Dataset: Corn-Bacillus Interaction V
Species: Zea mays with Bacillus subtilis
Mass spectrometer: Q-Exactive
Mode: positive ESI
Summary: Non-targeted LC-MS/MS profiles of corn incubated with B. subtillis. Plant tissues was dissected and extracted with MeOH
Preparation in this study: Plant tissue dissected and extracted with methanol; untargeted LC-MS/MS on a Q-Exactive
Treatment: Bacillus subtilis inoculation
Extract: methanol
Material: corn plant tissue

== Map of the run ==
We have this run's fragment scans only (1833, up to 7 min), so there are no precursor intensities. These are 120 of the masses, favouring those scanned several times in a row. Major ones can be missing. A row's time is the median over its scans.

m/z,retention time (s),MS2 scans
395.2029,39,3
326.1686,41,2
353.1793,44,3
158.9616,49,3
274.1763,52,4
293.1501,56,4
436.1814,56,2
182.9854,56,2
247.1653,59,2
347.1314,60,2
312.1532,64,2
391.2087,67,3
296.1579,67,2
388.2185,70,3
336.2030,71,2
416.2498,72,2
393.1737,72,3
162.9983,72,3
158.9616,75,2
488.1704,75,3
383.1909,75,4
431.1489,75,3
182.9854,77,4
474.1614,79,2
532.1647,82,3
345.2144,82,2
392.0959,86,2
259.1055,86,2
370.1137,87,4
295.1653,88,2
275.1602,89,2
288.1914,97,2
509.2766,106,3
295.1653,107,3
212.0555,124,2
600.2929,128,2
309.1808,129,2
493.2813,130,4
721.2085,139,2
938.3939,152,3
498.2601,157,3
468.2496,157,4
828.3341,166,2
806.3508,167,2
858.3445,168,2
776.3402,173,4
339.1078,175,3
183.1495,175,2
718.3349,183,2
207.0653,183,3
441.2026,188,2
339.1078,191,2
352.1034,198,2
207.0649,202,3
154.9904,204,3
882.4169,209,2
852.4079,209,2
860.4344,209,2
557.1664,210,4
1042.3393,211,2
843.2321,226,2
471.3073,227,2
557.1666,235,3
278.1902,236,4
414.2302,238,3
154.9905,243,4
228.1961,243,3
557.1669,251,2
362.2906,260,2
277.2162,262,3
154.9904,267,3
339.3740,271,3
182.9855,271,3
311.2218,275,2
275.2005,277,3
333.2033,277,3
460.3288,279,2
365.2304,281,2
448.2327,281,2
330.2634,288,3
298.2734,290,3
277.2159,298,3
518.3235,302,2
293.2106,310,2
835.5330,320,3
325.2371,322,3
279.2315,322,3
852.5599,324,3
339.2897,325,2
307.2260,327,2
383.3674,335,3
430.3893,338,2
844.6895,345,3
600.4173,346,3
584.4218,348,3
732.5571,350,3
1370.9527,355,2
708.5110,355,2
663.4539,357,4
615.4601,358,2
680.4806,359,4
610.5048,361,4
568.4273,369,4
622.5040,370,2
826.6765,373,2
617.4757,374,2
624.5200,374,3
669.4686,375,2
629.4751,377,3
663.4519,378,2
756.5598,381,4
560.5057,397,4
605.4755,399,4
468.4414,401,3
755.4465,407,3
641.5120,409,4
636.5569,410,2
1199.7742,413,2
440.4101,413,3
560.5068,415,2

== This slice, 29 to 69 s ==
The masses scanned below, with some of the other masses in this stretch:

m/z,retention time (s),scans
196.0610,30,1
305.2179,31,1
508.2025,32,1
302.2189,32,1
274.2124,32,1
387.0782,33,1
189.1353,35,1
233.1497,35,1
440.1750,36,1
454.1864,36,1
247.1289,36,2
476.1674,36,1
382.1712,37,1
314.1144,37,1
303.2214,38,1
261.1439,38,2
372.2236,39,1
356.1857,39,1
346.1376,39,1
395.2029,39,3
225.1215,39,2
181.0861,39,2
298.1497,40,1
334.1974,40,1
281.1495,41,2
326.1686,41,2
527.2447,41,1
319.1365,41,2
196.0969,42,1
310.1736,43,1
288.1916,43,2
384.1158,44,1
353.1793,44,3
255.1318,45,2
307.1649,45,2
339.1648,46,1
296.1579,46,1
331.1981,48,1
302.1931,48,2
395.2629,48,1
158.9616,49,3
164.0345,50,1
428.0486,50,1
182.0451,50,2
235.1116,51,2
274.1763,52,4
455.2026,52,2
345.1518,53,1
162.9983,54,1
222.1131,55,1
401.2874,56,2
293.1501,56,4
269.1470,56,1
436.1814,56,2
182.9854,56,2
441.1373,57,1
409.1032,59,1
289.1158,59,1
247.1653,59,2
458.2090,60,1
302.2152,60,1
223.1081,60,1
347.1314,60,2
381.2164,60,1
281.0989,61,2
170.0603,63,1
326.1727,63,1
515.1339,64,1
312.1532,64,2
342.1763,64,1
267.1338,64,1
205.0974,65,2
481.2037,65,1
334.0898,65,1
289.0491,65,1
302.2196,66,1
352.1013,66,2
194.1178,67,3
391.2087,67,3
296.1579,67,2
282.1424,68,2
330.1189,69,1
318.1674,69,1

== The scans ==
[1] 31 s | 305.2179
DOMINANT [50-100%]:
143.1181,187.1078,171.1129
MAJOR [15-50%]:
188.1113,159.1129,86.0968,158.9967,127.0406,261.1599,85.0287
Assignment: Low-mass fragments fit 86.0968 C5H12N+, 85.0287 C4H5O2+.

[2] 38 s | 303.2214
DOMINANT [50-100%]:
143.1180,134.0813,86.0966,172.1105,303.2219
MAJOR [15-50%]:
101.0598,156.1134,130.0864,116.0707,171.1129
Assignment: Low-mass fragments fit 86.0966 C5H12N+.

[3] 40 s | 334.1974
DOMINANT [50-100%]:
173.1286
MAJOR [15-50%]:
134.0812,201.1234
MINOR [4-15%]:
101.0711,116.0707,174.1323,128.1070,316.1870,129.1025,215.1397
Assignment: Ion C14H28N3O6+, likely [M+H]+ of C14H27N3O6; structure open.

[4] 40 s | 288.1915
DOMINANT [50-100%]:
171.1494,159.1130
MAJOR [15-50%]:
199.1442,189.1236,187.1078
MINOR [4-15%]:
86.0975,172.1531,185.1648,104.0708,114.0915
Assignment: Ion C13H26N3O4+, likely [M+H]+ of C13H25N3O4; structure open.

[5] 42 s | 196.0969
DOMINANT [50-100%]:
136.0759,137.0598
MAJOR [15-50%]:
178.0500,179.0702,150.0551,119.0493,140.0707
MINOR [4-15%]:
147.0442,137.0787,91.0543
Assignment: Fragments: 179.0702 C10H11O3+, 137.0598 C8H9O2+, 136.0759 C8H10NO+, 119.0493 C8H7O+. Level 3: C10H13NO3 | [M+H]+ | Tyrosine methyl ester or isomer | COC(=O)C(N)Cc1ccc(O)cc1

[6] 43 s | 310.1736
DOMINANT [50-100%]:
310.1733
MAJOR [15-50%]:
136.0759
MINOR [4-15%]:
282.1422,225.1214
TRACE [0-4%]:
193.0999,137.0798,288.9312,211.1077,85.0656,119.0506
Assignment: Comes out with scan 4, and together they fit one molecule, C13H25N3O4, as [M+H]+ there and [M+Na]+ here. The ion is then C13H25N3NaO4+.

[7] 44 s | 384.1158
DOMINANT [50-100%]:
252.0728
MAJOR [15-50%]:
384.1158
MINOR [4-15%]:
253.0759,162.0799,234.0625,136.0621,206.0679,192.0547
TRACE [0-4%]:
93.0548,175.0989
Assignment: C14H17N5O8, seen as [M+H]+. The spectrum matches S-N6-succinyladenosine, O=C(O)CC(Nc1ncnc2c1ncn2C1OC(CO)C(O)C1O)C(=O)O (MSI level 2).

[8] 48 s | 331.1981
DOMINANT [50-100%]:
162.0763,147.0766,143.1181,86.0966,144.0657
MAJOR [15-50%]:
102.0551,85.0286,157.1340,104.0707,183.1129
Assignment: Ion C14H27N4O5+, likely [M+H]+ of C14H26N4O5; structure open.

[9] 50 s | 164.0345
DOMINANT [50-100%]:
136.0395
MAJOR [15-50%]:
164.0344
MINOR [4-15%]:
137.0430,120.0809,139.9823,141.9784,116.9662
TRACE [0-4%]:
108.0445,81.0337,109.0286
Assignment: Composition C8H6NO3+; not identified further.
Possible structures for C8H5NO3 [M+H]+ (probability):
  6-hydroxy-1,3-benzoxazole-2-carbaldehyde, O=Cc1nc2ccc(O)cc2o1: 24%
  5-hydroxy-1,3-benzoxazole-2-carbaldehyde, O=Cc1nc2cc(O)ccc2o1: 12%
  not listed: 64%

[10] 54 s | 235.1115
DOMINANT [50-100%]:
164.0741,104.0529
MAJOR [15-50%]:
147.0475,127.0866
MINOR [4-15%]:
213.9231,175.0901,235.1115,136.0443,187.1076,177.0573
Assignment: Ion C9H19N2O3S+, likely [M+H]+ of C9H18N2O3S; structure open. Likely class: Carboxylic acids and derivatives.

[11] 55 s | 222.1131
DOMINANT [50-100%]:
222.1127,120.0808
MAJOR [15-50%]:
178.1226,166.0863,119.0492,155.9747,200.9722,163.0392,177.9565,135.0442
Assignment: Ion C12H16NO3+, likely [M+H]+ of C12H15NO3; structure open.

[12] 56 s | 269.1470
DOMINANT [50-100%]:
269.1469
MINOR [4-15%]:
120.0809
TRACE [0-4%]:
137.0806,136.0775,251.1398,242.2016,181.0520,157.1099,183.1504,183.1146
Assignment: Ion C11H22N2NaO4+, likely [M+Na]+ of C11H22N2O4; structure open. Likely class: Carboxylic acids and derivatives. Another ion of the same compound would help confirm this.

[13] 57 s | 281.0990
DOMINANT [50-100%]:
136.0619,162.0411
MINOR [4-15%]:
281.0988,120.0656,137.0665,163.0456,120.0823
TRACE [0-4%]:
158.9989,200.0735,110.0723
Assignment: Tentatively 3-hydroxy-2-(7H-purin-6-ylcarbamoylamino)butanoic acid, CC(O)C(NC(=O)Nc1ncnc2nc[nH]c12)C(=O)O (C10H12N6O4, [M+H]+).
Possible structures for C10H12N6O4 [M+H]+ (probability):
  3-hydroxy-2-(7H-purin-6-ylcarbamoylamino)butanoic acid, CC(O)C(NC(=O)Nc1ncnc2nc[nH]c12)C(=O)O: 65%
  not listed: 35%

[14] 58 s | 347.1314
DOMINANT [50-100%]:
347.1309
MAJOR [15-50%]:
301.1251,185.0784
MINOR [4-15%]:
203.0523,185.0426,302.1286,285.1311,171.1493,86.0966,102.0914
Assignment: Neutral losses: CH2O2 to 301.1251, C6H10O5 to 185.0784. Low-mass fragments fit 86.0966 C5H12N+.

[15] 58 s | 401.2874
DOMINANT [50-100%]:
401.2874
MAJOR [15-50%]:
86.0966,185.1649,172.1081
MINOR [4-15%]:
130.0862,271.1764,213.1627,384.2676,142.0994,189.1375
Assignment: Ion C18H37N6O4+, likely [M+H]+ of C18H36N6O4; structure open. Likely class: Polypeptides.

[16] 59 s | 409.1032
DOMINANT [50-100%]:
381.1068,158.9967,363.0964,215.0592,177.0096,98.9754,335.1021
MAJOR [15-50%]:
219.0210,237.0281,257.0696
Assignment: Likely metal adduct ion.

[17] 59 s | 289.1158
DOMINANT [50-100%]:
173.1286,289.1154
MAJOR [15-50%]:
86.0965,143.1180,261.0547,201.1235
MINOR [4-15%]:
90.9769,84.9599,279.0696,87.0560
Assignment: Ion formula probably C13H18N2NaO4+. Another ion of the same compound would help confirm this.

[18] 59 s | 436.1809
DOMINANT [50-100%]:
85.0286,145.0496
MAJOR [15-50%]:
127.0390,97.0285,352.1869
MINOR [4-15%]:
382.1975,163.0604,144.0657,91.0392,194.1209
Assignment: Fragment formulas: 145.0496 C6H9O4+, 85.0286 C4H5O2+. Ion C18H30NO11+, likely [M+NH4]+ of C18H26O11; structure open.
Possible structures for C18H26O11 [M+NH4]+ (probability):
  OCC1OC(OC2C(Oc3ccccc3)OC(CO)C(O)C2O)C(O)C(O)C1O: 22%
  OCC1OC(OC2C(CO)OC(Oc3ccccc3)C(O)C2O)C(O)C(O)C1O: 17%
  not listed: 61%

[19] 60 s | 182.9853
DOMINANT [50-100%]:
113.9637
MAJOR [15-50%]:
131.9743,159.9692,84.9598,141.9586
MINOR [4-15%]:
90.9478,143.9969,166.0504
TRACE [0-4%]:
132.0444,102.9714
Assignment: Likely inorganic or metal-containing ion.

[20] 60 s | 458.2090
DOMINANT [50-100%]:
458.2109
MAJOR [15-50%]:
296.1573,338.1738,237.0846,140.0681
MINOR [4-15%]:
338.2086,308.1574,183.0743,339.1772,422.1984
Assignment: Ion formula probably C18H33N3NaO9+. Another ion of the same compound would help confirm this.

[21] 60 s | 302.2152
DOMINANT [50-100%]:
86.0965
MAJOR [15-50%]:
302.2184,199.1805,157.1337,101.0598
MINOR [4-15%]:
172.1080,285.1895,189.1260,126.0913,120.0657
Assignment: Candidate ion formulas, none certain: C16H32NO2S+, score 0.17. Low-mass fragments fit 86.0965 C5H12N+.

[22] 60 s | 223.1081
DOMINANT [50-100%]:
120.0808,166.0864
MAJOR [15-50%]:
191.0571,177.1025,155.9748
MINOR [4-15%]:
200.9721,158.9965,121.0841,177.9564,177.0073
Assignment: [M+H]+ of C11H14N2O3; probably Glycyl-phenylalanine, NCC(=O)NC(Cc1ccccc1)C(=O)O or a near isomer. Likely class: Carboxylic acids and derivatives.

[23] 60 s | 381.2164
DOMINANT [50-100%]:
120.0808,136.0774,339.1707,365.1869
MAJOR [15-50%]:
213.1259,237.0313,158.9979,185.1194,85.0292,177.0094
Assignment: Neutral losses: C3H6 to 339.1707. Low-mass fragments fit 120.0808 C8H10N+, 85.0292 C4H5O2+.

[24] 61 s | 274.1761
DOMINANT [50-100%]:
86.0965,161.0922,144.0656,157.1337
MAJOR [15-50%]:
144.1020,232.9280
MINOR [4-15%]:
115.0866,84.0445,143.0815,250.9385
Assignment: Ion C12H24N3O4+, likely [M+H]+ of C12H23N3O4; structure open. Likely class: Carboxylic acids and derivatives.
Possible structures for C12H23N3O4 [M+H]+ (probability):
  COC(=O)C(CCC(N)=O)NC(=O)C(N)CC(C)C (in silico): 13%
  CCC(C)C(N)C(=O)NC(CCC(N)=O)C(=O)OC (in silico): 5%
  not listed: 82%

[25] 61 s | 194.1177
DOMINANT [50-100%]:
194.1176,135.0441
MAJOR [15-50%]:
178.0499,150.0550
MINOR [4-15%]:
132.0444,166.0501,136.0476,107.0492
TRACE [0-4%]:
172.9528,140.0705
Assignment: Composition C11H16NO2+; not identified further.

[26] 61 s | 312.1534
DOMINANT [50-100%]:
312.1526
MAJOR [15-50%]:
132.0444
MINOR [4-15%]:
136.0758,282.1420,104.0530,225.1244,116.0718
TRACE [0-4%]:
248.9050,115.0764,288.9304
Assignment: Ion formula probably C12H23N3NaO5+.

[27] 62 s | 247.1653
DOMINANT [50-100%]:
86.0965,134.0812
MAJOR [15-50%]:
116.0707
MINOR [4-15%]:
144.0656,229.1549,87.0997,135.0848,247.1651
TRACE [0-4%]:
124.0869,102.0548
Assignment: Comes out with scan 12, and together they fit one molecule, C11H22N2O4, as [M+Na]+ there and [M+H]+ here. The ion is then C11H23N2O4+.

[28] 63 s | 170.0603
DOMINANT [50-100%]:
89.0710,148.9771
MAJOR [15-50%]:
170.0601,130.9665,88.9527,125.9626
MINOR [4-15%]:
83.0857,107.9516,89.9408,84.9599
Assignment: Ion formula probably C11H8NO+. Another ion of the same compound would help confirm this. Much of the strong signal is not assigned to this ion.

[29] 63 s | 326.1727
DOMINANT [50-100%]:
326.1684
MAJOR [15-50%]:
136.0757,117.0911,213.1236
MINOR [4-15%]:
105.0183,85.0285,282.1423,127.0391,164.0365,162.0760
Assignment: Low-mass fragments fit 105.0183 C3H5O4+, 85.0285 C4H5O2+.

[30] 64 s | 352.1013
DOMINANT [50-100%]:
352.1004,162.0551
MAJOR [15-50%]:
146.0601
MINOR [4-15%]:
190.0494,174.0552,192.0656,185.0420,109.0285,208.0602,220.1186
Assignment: Peaks explained: 162.0551 C9H8NO2+, 146.0601 C9H8NO+. Ion formula probably C16H18NO8+.

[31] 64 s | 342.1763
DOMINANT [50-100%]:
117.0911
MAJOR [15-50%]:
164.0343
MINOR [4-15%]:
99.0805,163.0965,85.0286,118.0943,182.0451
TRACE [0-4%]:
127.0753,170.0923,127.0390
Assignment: Ion C13H28NO9+, likely [M+NH4]+ of C13H24O9; structure open. Likely class: Fatty Acyls.

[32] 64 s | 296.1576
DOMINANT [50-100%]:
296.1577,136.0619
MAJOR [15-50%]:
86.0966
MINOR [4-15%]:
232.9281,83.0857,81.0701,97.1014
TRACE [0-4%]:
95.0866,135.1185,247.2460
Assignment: Composition C12H23N3NaO4+; not identified further. Another ion of the same compound would help confirm this.

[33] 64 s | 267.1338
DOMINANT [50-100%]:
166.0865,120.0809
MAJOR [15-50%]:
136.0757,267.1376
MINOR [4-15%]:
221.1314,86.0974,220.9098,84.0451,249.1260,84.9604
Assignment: Assigned product ions: 166.0865 C9H12NO2+, 136.0757 C8H10NO+, 120.0809 C8H10N+. [M+H]+ of C13H18N2O4; probably H-Thr-Phe-OH, CC(O)C(N)C(=O)NC(Cc1ccccc1)C(=O)O or a near isomer. Likely class: Carboxylic acids and derivatives.

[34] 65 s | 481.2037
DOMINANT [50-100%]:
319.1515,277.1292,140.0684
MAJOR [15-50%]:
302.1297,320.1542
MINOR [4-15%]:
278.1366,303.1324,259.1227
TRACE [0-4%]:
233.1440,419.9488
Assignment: Ion formula probably C19H33N2O12+. Another ion of the same compound would help confirm this.

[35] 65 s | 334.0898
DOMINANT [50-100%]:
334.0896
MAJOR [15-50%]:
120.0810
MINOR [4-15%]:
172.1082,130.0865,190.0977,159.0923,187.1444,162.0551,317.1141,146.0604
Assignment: Low-mass fragments fit 120.0810 C8H10N+.

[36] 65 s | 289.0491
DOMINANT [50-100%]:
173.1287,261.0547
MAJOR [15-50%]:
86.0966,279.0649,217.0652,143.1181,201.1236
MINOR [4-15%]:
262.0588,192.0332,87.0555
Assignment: Probably not a sample metabolite as such: iron adduct ion, FeC12H18O3Na+. This scan alone may not settle the call.

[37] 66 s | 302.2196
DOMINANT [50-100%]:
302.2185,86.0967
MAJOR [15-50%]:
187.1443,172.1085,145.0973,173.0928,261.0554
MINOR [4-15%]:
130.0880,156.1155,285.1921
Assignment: Ion formula probably C13H28N5O3+.

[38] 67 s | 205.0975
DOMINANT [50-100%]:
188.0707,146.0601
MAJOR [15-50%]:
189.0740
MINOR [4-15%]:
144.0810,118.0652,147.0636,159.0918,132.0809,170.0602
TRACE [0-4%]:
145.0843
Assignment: Neutral losses: H3N (ammonia) to 188.0707. Level 2: Tryptophan | C11H12N2O2 | [M+H]+ | NC(Cc1c[nH]c2ccccc12)C(=O)O Ambiguous: O=C(O)CNCc1c[nH]c2ccccc12 fits too.

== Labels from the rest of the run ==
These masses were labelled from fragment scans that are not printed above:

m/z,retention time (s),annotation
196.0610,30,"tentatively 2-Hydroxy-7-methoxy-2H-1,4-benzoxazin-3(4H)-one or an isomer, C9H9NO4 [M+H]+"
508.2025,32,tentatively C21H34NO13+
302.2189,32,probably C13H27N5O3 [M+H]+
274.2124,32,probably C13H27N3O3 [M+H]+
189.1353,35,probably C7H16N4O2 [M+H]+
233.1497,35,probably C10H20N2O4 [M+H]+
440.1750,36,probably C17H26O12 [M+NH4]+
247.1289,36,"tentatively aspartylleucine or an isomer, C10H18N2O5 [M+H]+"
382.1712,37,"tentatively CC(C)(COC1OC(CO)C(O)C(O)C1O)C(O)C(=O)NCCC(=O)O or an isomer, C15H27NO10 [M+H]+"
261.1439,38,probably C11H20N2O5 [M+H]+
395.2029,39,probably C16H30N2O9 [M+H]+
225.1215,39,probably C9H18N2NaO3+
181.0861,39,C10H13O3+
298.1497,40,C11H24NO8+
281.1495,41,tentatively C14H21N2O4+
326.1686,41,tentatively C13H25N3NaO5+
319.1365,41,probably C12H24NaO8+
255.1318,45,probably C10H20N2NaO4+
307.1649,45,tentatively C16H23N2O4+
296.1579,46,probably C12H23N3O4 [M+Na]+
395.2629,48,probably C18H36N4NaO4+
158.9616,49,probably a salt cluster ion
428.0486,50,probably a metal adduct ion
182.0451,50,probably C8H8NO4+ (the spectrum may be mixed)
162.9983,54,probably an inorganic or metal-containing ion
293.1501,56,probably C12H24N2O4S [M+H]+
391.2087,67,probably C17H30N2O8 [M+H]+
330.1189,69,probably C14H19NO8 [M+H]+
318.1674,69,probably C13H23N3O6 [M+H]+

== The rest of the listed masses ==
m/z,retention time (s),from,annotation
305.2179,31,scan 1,no label
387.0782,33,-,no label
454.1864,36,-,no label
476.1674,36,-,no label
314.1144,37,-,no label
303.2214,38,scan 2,no label
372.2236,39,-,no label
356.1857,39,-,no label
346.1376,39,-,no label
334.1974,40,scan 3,probably C14H27N3O6 [M+H]+
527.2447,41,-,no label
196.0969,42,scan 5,"tentatively Tyrosine methyl ester or an isomer, C10H13NO3 [M+H]+"
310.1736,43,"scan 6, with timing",probably [M+Na]+ of the molecule that gives 288.1916 (C13H25N3O4)
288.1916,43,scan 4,probably C13H25N3O4 [M+H]+
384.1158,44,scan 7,"putatively S-N6-succinyladenosine, C14H17N5O8 [M+H]+"
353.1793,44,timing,probably [M+Na]+ of the molecule that gives 331.1981 (C14H26N4O5)
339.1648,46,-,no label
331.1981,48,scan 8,probably C14H26N4O5 [M+H]+
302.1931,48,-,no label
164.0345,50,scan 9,C8H6NO3+
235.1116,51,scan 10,probably C9H18N2O3S [M+H]+
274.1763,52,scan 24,probably C12H23N3O4 [M+H]+
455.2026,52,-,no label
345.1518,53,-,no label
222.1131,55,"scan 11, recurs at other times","probably C12H15NO3 [M+H]+ (perhaps background, or a peak's tail)"
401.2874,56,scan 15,probably C18H36N6O4 [M+H]+
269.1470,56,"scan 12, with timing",probably [M+Na]+ of the molecule that gives 247.1653 (C11H22N2O4)
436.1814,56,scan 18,probably C18H26O11 [M+NH4]+
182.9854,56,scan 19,probably an inorganic or metal-containing ion
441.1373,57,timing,probably [M+Na]+ of the molecule that gives 436.1814 (C18H26O11)
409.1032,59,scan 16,probably a metal adduct ion
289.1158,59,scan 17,tentatively C13H18N2NaO4+
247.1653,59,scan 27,probably C11H22N2O4 [M+H]+
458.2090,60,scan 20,tentatively C18H33N3NaO9+
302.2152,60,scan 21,no label
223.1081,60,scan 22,"likely Glycyl-phenylalanine or an isomer, C11H14N2O3 [M+H]+"
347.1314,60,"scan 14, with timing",probably [M+Na]+ of the molecule that gives 342.1763 (C13H24O9)
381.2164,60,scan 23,no label
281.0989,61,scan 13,"tentatively 3-hydroxy-2-(7H-purin-6-ylcarbamoylamino)butanoic acid, C10H12N6O4 [M+H]+"
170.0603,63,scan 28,tentatively C11H8NO+ (the spectrum may be mixed)
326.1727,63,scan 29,no label
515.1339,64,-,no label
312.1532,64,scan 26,tentatively C12H23N3NaO5+
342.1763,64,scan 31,probably C13H24O9 [M+NH4]+
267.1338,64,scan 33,"likely H-Thr-Phe-OH or an isomer, C13H18N2O4 [M+H]+"
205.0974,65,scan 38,"putatively Tryptophan or an isomer, C11H12N2O2 [M+H]+"
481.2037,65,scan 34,tentatively C19H33N2O12+
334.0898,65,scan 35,no label
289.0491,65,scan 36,probably an iron adduct ion
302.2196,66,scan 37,tentatively C13H28N5O3+
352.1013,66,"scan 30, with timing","tentatively C16H18NO8+, though it may just be [M+Na]+ of the molecule that gives 330.1189 (C14H19NO8)"
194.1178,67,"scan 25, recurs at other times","C11H16NO2+ (perhaps background, or a peak's tail)"
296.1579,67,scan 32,probably C12H23N3NaO4+
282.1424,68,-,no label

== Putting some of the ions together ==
- At 43 s, 2 masses probably come from one molecule, C13H25N3O4: 288.1916 [M+H]+ and 310.1736 [M+Na]+.
- At 48 s, 2 masses probably come from one molecule, C14H26N4O5: 331.1981 [M+H]+ and 353.1793 [M+Na]+.
- At 56 s, 2 masses probably come from one molecule, C18H26O11: 436.1814 [M+NH4]+ and 441.1373 [M+Na]+.
- At 59 s, 2 masses probably come from one molecule, C11H22N2O4: 247.1653 [M+H]+ and 269.1470 [M+Na]+.
- At 64 s, 2 masses probably come from one molecule, C13H24O9: 342.1763 [M+NH4]+ and 347.1314 [M+Na]+.